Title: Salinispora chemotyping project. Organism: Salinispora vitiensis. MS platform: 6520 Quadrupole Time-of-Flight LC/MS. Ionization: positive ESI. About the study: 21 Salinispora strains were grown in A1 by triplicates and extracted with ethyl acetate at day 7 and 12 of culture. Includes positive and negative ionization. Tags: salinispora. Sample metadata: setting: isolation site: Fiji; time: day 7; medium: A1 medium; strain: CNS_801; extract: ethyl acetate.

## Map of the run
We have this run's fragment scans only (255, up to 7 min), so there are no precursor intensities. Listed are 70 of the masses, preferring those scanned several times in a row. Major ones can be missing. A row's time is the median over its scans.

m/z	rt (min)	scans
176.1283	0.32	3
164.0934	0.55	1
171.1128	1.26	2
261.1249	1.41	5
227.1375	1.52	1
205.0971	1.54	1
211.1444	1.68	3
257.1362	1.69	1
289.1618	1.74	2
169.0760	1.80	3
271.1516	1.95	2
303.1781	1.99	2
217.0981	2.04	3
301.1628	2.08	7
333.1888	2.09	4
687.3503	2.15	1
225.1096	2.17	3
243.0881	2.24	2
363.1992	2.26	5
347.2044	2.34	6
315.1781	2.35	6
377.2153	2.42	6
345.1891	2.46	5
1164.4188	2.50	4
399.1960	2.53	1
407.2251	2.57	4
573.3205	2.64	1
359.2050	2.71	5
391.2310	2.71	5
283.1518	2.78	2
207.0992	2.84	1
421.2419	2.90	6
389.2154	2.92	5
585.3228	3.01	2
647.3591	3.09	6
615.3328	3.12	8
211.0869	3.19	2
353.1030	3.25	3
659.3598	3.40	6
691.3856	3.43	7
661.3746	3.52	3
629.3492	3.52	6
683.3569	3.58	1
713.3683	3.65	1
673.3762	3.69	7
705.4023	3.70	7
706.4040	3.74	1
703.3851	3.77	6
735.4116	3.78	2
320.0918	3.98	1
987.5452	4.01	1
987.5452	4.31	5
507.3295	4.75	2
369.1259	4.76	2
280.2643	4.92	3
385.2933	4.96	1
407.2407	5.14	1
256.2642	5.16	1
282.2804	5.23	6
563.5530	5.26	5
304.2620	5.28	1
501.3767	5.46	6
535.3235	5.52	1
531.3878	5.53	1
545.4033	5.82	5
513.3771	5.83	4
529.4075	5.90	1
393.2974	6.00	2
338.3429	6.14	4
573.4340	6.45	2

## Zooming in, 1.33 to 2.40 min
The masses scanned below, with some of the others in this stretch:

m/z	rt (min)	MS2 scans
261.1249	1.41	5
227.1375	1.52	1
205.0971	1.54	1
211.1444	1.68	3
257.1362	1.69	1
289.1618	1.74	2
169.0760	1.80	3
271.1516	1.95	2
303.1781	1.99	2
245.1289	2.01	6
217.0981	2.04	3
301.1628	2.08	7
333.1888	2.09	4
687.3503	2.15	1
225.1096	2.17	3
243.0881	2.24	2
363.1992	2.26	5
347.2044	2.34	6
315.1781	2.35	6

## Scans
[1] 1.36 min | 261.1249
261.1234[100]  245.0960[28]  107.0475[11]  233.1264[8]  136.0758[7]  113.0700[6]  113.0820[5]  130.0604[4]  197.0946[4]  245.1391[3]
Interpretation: Composition C14H17N2O3+; not identified further. This scan alone may not settle the call.

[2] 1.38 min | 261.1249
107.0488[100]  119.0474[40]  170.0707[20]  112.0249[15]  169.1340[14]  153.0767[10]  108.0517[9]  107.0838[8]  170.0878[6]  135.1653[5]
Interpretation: Tentatively cyclo(tyrosyl-prolyl), O=C1NC(Cc2ccc(O)cc2)C(=O)N2CCCC12 or a related isomer (C14H16N2O3, [M+H]+). This scan alone may not settle the call.
Peaks:
107.0488 C7H7O+
Possible structures for C14H16N2O3 [M+H]+ (probability):
cyclo(tyrosyl-prolyl), O=C1NC(Cc2ccc(O)cc2)C(=O)N2CCCC12: 30%
other: 70%

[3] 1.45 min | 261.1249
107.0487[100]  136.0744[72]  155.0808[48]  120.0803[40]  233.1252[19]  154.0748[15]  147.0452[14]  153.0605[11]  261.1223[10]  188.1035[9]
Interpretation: Likely cyclo(tyrosyl-prolyl), O=C1NC(Cc2ccc(O)cc2)C(=O)N2CCCC12 or a close isomer (C14H16N2O3, [M+H]+). This scan alone may not settle the call.
Peaks:
107.0487 C7H7O+
120.0803 C8H10N+
136.0744 C8H10NO+
155.0808 C7H11N2O2+
261.1223 C14H17N2O3+ precursor

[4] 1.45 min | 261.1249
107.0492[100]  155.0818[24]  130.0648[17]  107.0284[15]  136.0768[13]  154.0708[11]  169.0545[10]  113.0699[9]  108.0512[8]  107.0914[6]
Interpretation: Likely cyclo(tyrosyl-prolyl), O=C1NC(Cc2ccc(O)cc2)C(=O)N2CCCC12 or a close isomer (C14H16N2O3, [M+H]+). This scan alone may not settle the call.
Peaks:
107.0492 C7H7O+
113.0699 C5H9N2O+
130.0648 C9H8N+
155.0818 C7H11N2O2+

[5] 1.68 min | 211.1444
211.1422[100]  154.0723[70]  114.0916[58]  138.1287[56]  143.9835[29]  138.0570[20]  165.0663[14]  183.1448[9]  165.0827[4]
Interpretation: Tentatively Cyclo(proline-leucine), CC(C)CC1NC(=O)C2CCCN2C1=O or a related isomer (C11H18N2O2, [M+H]+). Likely class: Carboxylic acids and derivatives. This scan alone may not settle the call.
Peaks:
114.0916 C6H12NO+
154.0723 C7H10N2O2+•
211.1422 C11H19N2O2+ precursor
Possible structures for C11H18N2O2 [M+H]+ (probability):
Cyclo(proline-leucine), CC(C)CC1NC(=O)C2CCCN2C1=O: 41%
CCCCC1NC(=O)C2CCCN2C1=O: 3%
other: 56%

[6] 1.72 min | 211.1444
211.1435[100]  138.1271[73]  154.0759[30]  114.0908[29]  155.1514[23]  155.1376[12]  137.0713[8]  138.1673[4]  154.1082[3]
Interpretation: Tentatively Cyclo(proline-leucine), CC(C)CC1NC(=O)C2CCCN2C1=O or a related isomer (C11H18N2O2, [M+H]+).
Peaks:
114.0908 C6H12NO+
137.0713 C7H9N2O+
138.1271 C9H16N+
211.1435 C11H19N2O2+ precursor

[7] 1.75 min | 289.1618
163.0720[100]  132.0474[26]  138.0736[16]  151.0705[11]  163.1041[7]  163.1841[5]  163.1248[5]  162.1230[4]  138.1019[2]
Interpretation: C10H21N6O4+; most likely C10H20N6O4 as [M+H]+. No structure assigned. This scan alone may not settle the call.
Peaks:
151.0705 C4H11N2O4+
163.0720 C5H11N2O4+
Possible structures for C10H20N6O4 [M+H]+ (probability):
COCNc1nc(NCOC)nc(N(CO)COC)n1: 24%
COCN(CO)c1nc(N)nc(N(COC)COC)n1: 16%
other: 60%

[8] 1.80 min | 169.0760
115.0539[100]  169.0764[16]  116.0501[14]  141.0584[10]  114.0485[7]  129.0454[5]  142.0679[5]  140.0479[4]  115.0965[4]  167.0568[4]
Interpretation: C11H9N2+; most likely C11H8N2 as [M+H]+. No structure assigned. This scan alone may not settle the call.
Peaks:
115.0539 C9H7+
116.0501 C8H6N+
129.0454 C8H5N2+
169.0764 C11H9N2+ precursor
Possible structures for C11H8N2 [M+H]+ (probability):
Norharman, c1ccc2c(c1)[nH]c1cnccc12: 16%
5-Carboline, c1ccc2c(c1)[nH]c1ccncc12: 6%
Carboline, c1ccc2c(c1)[nH]c1ncccc12: 3%
other: 75%

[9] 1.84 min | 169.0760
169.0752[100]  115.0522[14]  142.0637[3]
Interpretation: Composition C11H9N2+; not identified further. This scan alone may not settle the call.

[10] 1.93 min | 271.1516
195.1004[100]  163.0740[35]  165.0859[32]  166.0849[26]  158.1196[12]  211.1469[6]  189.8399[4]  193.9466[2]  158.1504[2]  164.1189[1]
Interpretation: Unknown.

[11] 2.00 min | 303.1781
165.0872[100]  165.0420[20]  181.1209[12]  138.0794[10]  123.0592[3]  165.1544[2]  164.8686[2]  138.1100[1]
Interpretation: Best ion formula, uncertain: C11H23N6O4+. This scan alone may not settle the call.
Peaks:
138.0794 C7H10N2O+•
165.0420 C8H7NO3+•
181.1209 C9H15N3O+•

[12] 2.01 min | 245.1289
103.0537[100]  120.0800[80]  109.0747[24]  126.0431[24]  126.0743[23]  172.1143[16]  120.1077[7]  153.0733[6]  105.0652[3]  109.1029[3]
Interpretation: Composition C14H17N2O2+; not identified further. Likely class: Carboxylic acids and derivatives. This scan alone may not settle the call.
Peaks:
103.0537 C8H7+
109.0747 C6H9N2+
120.0800 C8H10N+
126.0431 C5H6N2O2+•

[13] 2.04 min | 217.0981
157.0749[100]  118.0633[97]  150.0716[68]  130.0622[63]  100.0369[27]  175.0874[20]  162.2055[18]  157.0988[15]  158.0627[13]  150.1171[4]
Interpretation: Composition C12H13N2O2+; not identified further. This scan alone may not settle the call. Much of the strong signal is not assigned to this ion.

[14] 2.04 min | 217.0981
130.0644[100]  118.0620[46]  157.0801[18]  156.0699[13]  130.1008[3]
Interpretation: Tentatively N-Acetyl-beta-oxotryptamine, CC(=O)NCC(=O)c1c[nH]c2ccccc12 (C12H12N2O2, [M+H]+). This scan alone may not settle the call.
Peaks:
130.0644 C9H8N+
Possible structures for C12H12N2O2 [M+H]+ (probability):
N-Acetyl-beta-oxotryptamine, CC(=O)NCC(=O)c1c[nH]c2ccccc12: 66%
N-[(1S)-1-(1H-indol-3-yl)-2-oxoethyl]acetamide, CC(=O)NC(C=O)c1c[nH]c2ccccc12: 4%
other: 30%

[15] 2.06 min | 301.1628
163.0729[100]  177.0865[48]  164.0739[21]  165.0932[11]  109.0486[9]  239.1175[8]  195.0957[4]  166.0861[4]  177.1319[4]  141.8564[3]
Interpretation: C11H21N6O4+; most likely C11H20N6O4 as [M+H]+. No structure assigned.
Peaks:
109.0486 C3H9O4+
163.0729 C6H7N6+
177.0865 C6H13N2O4+
Possible structures (probability):
COCNc1nc(N(CO)COC)nc(N(CO)COC)n1 as [M+H-H2O]+: 18%
COCNc1nc(NC(C)=O)nc(N(COC)COC)n1 as [M+H]+: 7%
COCN(CO)c1nc(NCO)nc(N(COC)COC)n1 as [M+H-H2O]+: 6%
COCNc1nc(N(C)COC)nc(N(C=O)COC)n1 as [M+H]+: 4%
other: 65%

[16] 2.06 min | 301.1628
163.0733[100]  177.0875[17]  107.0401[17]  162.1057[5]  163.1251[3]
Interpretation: C11H21N6O4+; most likely C11H20N6O4 as [M+H]+. No structure assigned. This scan alone may not settle the call.
Peaks:
163.0733 C6H7N6+
177.0875 C6H13N2O4+
Possible structures (probability):
COCNc1nc(N(CO)COC)nc(N(CO)COC)n1 as [M+H-H2O]+: 15%
COCNc1nc(NC(C)=O)nc(N(COC)COC)n1 as [M+H]+: 6%
COCN(CO)c1nc(NCO)nc(N(COC)COC)n1 as [M+H-H2O]+: 5%
COCNc1nc(N(C)COC)nc(N(C=O)COC)n1 as [M+H]+: 3%
other: 71%

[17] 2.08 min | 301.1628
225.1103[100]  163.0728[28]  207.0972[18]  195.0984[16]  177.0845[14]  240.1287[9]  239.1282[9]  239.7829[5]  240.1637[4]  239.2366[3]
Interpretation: C11H21N6O4+; most likely C11H20N6O4 as [M+H]+. No structure assigned. This scan alone may not settle the call.
Peaks:
163.0728 C6H7N6+
195.0984 C7H11N6O+
207.0972 C8H11N6O+
Possible structures (probability):
COCNc1nc(N(CO)COC)nc(N(CO)COC)n1 as [M+H-H2O]+: 15%
COCNc1nc(NC(C)=O)nc(N(COC)COC)n1 as [M+H]+: 6%
COCN(CO)c1nc(NCO)nc(N(COC)COC)n1 as [M+H-H2O]+: 5%
COCNc1nc(N(C)COC)nc(N(C=O)COC)n1 as [M+H]+: 3%
other: 71%

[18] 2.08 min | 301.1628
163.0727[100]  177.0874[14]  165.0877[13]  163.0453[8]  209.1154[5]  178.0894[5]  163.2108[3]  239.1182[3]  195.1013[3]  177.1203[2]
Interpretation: C11H21N6O4+; most likely C11H20N6O4 as [M+H]+. No structure assigned.
Peaks:
163.0727 C6H7N6+
177.0874 C6H13N2O4+
Possible structures (probability):
COCNc1nc(N(CO)COC)nc(N(CO)COC)n1 as [M+H-H2O]+: 18%
COCNc1nc(NC(C)=O)nc(N(COC)COC)n1 as [M+H]+: 7%
COCN(CO)c1nc(NCO)nc(N(COC)COC)n1 as [M+H-H2O]+: 6%
COCNc1nc(N(C)COC)nc(N(C=O)COC)n1 as [M+H]+: 4%
other: 65%

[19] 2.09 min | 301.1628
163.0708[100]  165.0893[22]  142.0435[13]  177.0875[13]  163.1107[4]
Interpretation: C11H21N6O4+; most likely C11H20N6O4 as [M+H]+. No structure assigned. This scan alone may not settle the call.
Peaks:
163.0708 C5H11N2O4+
165.0893 C8H11N3O+•
177.0875 C6H13N2O4+
Possible structures (probability):
COCNc1nc(N(CO)COC)nc(N(CO)COC)n1 as [M+H-H2O]+: 15%
COCNc1nc(NC(C)=O)nc(N(COC)COC)n1 as [M+H]+: 6%
COCN(CO)c1nc(NCO)nc(N(COC)COC)n1 as [M+H-H2O]+: 5%
COCNc1nc(N(C)COC)nc(N(C=O)COC)n1 as [M+H]+: 3%
other: 71%

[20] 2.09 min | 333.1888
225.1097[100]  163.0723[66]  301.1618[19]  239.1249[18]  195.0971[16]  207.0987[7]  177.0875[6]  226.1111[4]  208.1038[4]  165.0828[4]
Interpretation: C12H25N6O5+; most likely C12H24N6O5 as [M+H]+. No structure assigned.
Peaks:
163.0723 C6H7N6+
195.0971 C6H15N2O5+
207.0987 C7H15N2O5+
208.1038 C5H14N5O4+
225.1097 C10H15N3O3+•
239.1249 C9H15N6O2+
301.1618 C11H21N6O4+
Possible structures for C12H24N6O5 [M+H]+ (probability):
COCN(COC)c1nc(NCO)nc(N(COC)COC)n1: 47%
COCNc1nc(N(CO)COC)nc(N(COC)COC)n1: 30%
other: 23%

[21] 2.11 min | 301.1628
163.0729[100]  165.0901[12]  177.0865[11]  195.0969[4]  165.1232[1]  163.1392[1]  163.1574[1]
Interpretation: C11H21N6O4+; most likely C11H20N6O4 as [M+H]+. No structure assigned.
Peaks:
163.0729 C6H7N6+
177.0865 C6H13N2O4+
Possible structures (probability):
COCNc1nc(N(CO)COC)nc(N(CO)COC)n1 as [M+H-H2O]+: 18%
COCNc1nc(NC(C)=O)nc(N(COC)COC)n1 as [M+H]+: 7%
COCN(CO)c1nc(NCO)nc(N(COC)COC)n1 as [M+H-H2O]+: 6%
COCNc1nc(N(C)COC)nc(N(C=O)COC)n1 as [M+H]+: 4%
other: 65%

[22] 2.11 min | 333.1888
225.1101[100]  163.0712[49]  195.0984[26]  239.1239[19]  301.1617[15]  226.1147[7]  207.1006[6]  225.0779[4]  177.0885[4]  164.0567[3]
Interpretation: C12H25N6O5+; most likely C12H24N6O5 as [M+H]+. No structure assigned.
Peaks:
177.0885 C7H9N6+
195.0984 C6H15N2O5+
225.1101 C10H15N3O3+•
239.1239 C9H15N6O2+
301.1617 C11H21N6O4+
Possible structures for C12H24N6O5 [M+H]+ (probability):
COCN(COC)c1nc(NCO)nc(N(COC)COC)n1: 47%
COCNc1nc(N(CO)COC)nc(N(COC)COC)n1: 30%
other: 23%

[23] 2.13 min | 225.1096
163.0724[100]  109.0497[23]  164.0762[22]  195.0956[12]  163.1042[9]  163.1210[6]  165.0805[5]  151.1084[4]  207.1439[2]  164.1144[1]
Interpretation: Tentatively 2-[(2,6-diaminopurin-9-yl)methoxy]ethanol, Nc1nc(N)c2ncn(COCCO)c2n1 (C8H12N6O2, [M+H]+). This scan alone may not settle the call.
Peaks:
109.0497 C4H5N4+
163.0724 C6H7N6+
Possible structures for C8H12N6O2 [M+H]+ (probability):
2-[(2,6-diaminopurin-9-yl)methoxy]ethanol, Nc1nc(N)c2ncn(COCCO)c2n1: 63%
other: 37%

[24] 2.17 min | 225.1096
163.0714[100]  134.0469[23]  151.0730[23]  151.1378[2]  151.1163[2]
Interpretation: Tentatively 2-[(2,6-diaminopurin-9-yl)methoxy]ethanol, Nc1nc(N)c2ncn(COCCO)c2n1 (C8H12N6O2, [M+H]+).
Peaks:
163.0714 C6H7N6+
Possible structures for C8H12N6O2 [M+H]+ (probability):
2-[(2,6-diaminopurin-9-yl)methoxy]ethanol, Nc1nc(N)c2ncn(COCCO)c2n1: 69%
other: 31%

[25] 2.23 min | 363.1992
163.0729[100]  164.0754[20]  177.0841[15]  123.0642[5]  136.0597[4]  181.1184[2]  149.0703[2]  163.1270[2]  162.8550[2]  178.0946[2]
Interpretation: Tentatively COCN(CO)c1nc(N(COC)COC)nc(N(CO)C(C)O)n1 or a related isomer (C13H26N6O6, [M+H]+).
Peaks:
123.0642 C4H11O4+
136.0597 C4H10NO4+
163.0729 C6H7N6+

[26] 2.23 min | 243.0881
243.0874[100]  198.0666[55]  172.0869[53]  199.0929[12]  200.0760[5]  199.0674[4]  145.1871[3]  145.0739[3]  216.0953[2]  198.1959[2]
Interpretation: [M+H]+ of C12H10N4O2, probably lumichrome, Cc1cc2nc3[nH]c(=O)[nH]c(=O)c3nc2cc1C. This scan alone may not settle the call.
Peaks:
172.0869 C10H10N3+
198.0666 C11H8N3O+
243.0874 C12H11N4O2+ precursor
Possible structures for C12H10N4O2 [M+H]+ (probability):
lumichrome, Cc1cc2nc3[nH]c(=O)[nH]c(=O)c3nc2cc1C: 74%
6,9-dimethyl-1H-benzo[g]pteridine-2,4-dione, Cc1ccc(C)c2nc3c(=O)[nH]c(=O)[nH]c3nc12: 5%
other: 21%

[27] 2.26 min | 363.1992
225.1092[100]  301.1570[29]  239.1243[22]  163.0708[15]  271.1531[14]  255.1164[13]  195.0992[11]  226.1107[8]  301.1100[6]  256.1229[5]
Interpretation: C13H27N6O6+; most likely C13H26N6O6 as [M+H]+. No structure assigned. This scan alone may not settle the call.
Peaks:
163.0708 C5H11N2O4+
195.0992 C7H11N6O+
225.1092 C7H17N2O6+
239.1243 C8H19N2O6+
256.1229 C6H18N5O6+
271.1531 C12H21N3O4+•
Possible structures for C13H26N6O6 [M+H]+ (probability):
COCN(CO)c1nc(N(CO)COC)nc(N(COC)COC)n1: 38%
COCN(COC)c1nc(N(CO)CO)nc(N(COC)COC)n1: 17%
COCN(CO)c1nc(N(COC)COC)nc(N(CO)C(C)O)n1: 3%
other: 42%

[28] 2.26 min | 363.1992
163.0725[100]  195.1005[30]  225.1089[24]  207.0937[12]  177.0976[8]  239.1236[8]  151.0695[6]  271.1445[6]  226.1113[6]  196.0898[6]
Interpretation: C13H27N6O6+; most likely C13H26N6O6 as [M+H]+. No structure assigned. Likely class: Organonitrogen compounds.
Peaks:
163.0725 C6H7N6+
177.0976 C5H13N4O3+
225.1089 C7H17N2O6+
239.1236 C8H19N2O6+
Possible structures for C13H26N6O6 [M+H]+ (probability):
COCN(CO)c1nc(N(CO)COC)nc(N(COC)COC)n1: 47%
COCN(COC)c1nc(N(CO)CO)nc(N(COC)COC)n1: 21%
COCN(CO)c1nc(N(COC)COC)nc(N(CO)C(C)O)n1: 3%
other: 29%

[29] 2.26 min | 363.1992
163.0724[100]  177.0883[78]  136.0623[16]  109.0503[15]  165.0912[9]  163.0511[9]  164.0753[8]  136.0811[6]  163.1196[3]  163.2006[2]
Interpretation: C13H27N6O6+; most likely C13H26N6O6 as [M+H]+. No structure assigned. This scan alone may not settle the call.
Peaks:
136.0623 C5H6N5+
163.0511 C8H7N2O2+
163.0724 C6H7N6+
177.0883 C7H9N6+
Possible structures for C13H26N6O6 [M+H]+ (probability):
COCN(CO)c1nc(N(CO)COC)nc(N(COC)COC)n1: 38%
COCN(COC)c1nc(N(CO)CO)nc(N(COC)COC)n1: 17%
COCN(CO)c1nc(N(COC)COC)nc(N(CO)C(C)O)n1: 3%
other: 42%

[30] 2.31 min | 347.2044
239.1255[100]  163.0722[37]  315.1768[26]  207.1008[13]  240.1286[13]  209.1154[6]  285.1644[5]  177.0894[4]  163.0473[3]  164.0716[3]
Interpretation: Tentatively COCNc1nc(N(COC)COC)nc(N(COC)COC)n1 (C13H26N6O5, [M+H]+).
Peaks:
239.1255 C11H17N3O3+•
285.1644 C11H21N6O3+
315.1768 C12H23N6O4+
Possible structures for C13H26N6O5 [M+H]+ (probability):
COCNc1nc(N(COC)COC)nc(N(COC)COC)n1: 67%
other: 33%

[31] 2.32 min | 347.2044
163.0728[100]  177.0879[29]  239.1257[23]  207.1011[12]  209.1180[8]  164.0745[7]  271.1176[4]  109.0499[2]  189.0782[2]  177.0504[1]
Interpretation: Tentatively COCNc1nc(N(COC)COC)nc(N(COC)COC)n1 (C13H26N6O5, [M+H]+). Likely class: Triazines.
Peaks:
163.0728 C6H7N6+
239.1257 C11H17N3O3+•
Possible structures for C13H26N6O5 [M+H]+ (probability):
COCNc1nc(N(COC)COC)nc(N(COC)COC)n1: 69%
other: 31%

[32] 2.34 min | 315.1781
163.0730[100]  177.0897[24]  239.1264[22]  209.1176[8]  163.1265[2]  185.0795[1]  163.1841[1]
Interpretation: Best ion formula, uncertain: C12H23N6O4+. Another ion of the same compound would help confirm this.
Peaks:
163.0730 C6H7N6+

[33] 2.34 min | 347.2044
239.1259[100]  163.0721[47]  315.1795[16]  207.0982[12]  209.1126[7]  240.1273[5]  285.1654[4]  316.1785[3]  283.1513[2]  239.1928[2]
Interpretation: Tentatively COCNc1nc(N(COC)COC)nc(N(COC)COC)n1 (C13H26N6O5, [M+H]+).
Peaks:
207.0982 C7H15N2O5+
209.1126 C7H17N2O5+
239.1259 C11H17N3O3+•
285.1654 C11H21N6O3+
Possible structures for C13H26N6O5 [M+H]+ (probability):
COCNc1nc(N(COC)COC)nc(N(COC)COC)n1: 67%
other: 33%

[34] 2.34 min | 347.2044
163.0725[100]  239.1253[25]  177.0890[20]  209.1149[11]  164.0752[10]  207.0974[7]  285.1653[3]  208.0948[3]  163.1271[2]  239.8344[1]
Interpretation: Tentatively COCNc1nc(N(COC)COC)nc(N(COC)COC)n1 (C13H26N6O5, [M+H]+).
Peaks:
163.0725 C6H7N6+
207.0974 C7H15N2O5+
209.1149 C10H15N3O2+•
239.1253 C11H17N3O3+•
Possible structures for C13H26N6O5 [M+H]+ (probability):
COCNc1nc(N(COC)COC)nc(N(COC)COC)n1: 69%
other: 31%

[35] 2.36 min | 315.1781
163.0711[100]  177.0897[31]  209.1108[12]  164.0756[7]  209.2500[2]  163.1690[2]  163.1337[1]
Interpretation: No confident match or formula.

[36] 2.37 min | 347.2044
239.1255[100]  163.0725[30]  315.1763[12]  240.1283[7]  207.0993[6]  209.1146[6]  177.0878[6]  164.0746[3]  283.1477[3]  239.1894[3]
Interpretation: Tentatively COCNc1nc(N(COC)COC)nc(N(COC)COC)n1 (C13H26N6O5, [M+H]+).
Peaks:
163.0725 C6H7N6+
239.1255 C11H17N3O3+•
315.1763 C12H23N6O4+
Possible structures for C13H26N6O5 [M+H]+ (probability):
COCNc1nc(N(COC)COC)nc(N(COC)COC)n1: 68%
other: 32%

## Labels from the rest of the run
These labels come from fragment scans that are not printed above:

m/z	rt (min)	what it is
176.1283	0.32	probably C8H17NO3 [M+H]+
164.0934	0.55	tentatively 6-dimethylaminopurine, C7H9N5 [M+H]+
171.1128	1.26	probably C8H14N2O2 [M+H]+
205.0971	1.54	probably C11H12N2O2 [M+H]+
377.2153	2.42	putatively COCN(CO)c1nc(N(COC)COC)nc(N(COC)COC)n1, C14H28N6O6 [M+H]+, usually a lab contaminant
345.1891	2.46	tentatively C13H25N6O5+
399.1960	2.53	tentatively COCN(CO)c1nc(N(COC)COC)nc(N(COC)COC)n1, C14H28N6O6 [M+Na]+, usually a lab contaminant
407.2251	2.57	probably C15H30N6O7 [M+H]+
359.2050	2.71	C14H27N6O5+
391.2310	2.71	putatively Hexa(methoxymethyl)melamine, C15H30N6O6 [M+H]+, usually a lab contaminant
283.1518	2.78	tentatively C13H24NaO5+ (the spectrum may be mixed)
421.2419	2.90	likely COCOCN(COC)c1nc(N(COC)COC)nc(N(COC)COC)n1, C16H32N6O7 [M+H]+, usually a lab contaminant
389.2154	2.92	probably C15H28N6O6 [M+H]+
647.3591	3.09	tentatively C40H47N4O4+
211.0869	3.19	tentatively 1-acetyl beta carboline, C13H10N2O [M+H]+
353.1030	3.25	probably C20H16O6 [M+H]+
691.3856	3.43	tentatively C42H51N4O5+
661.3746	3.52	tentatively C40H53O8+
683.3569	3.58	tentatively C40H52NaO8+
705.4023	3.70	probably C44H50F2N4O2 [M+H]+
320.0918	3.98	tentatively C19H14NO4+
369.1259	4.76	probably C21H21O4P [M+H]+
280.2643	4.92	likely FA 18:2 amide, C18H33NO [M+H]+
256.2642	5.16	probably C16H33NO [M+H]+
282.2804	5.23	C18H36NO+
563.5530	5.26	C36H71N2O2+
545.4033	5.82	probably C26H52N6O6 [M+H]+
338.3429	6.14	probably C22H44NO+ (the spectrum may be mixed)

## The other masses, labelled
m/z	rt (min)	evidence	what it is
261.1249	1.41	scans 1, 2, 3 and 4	likely cyclo(tyrosyl-prolyl) or an isomer, C14H16N2O3 [M+H]+
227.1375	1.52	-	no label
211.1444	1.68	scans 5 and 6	tentatively Cyclo(proline-leucine) or an isomer, C11H18N2O2 [M+H]+
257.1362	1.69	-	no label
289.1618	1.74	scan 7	probably C10H20N6O4 [M+H]+
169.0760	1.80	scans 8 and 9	probably C11H8N2 [M+H]+
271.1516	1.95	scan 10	no label
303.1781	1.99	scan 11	tentatively C11H23N6O4+
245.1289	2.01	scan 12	probably C14H17N2O2+
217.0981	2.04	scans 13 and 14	tentatively N-Acetyl-beta-oxotryptamine, C12H12N2O2 [M+H]+
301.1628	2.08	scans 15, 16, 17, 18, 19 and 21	probably C11H20N6O4 [M+H]+
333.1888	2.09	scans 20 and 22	probably C12H24N6O5 [M+H]+
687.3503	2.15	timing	probably [2M+Na]+ of the molecule that gives 333.1888 (C12H24N6O5)
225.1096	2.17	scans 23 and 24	tentatively 2-[(2,6-diaminopurin-9-yl)methoxy]ethanol, C8H12N6O2 [M+H]+
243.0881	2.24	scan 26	likely lumichrome, C12H10N4O2 [M+H]+
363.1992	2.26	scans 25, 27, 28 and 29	tentatively COCN(CO)c1nc(N(COC)COC)nc(N(CO)C(C)O)n1 or an isomer, C13H26N6O6 [M+H]+, usually a lab contaminant
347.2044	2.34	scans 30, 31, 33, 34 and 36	tentatively COCNc1nc(N(COC)COC)nc(N(COC)COC)n1, C13H26N6O5 [M+H]+, usually a lab contaminant
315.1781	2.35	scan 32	tentatively C12H23N6O4+
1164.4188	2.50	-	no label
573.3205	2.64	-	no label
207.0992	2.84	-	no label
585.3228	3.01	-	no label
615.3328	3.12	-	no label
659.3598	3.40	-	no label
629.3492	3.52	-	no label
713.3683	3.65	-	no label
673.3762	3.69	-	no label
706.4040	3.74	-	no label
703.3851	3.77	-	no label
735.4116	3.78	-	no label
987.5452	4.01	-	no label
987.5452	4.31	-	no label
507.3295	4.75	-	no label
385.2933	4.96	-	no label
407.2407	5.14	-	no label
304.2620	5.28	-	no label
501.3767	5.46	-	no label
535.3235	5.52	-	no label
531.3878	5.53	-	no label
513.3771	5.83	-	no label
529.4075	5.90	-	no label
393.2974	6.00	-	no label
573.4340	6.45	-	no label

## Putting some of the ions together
- At 2.09 min, 2 masses probably come from one molecule, C12H24N6O5: 333.1888 [M+H]+ and 687.3503 [2M+Na]+.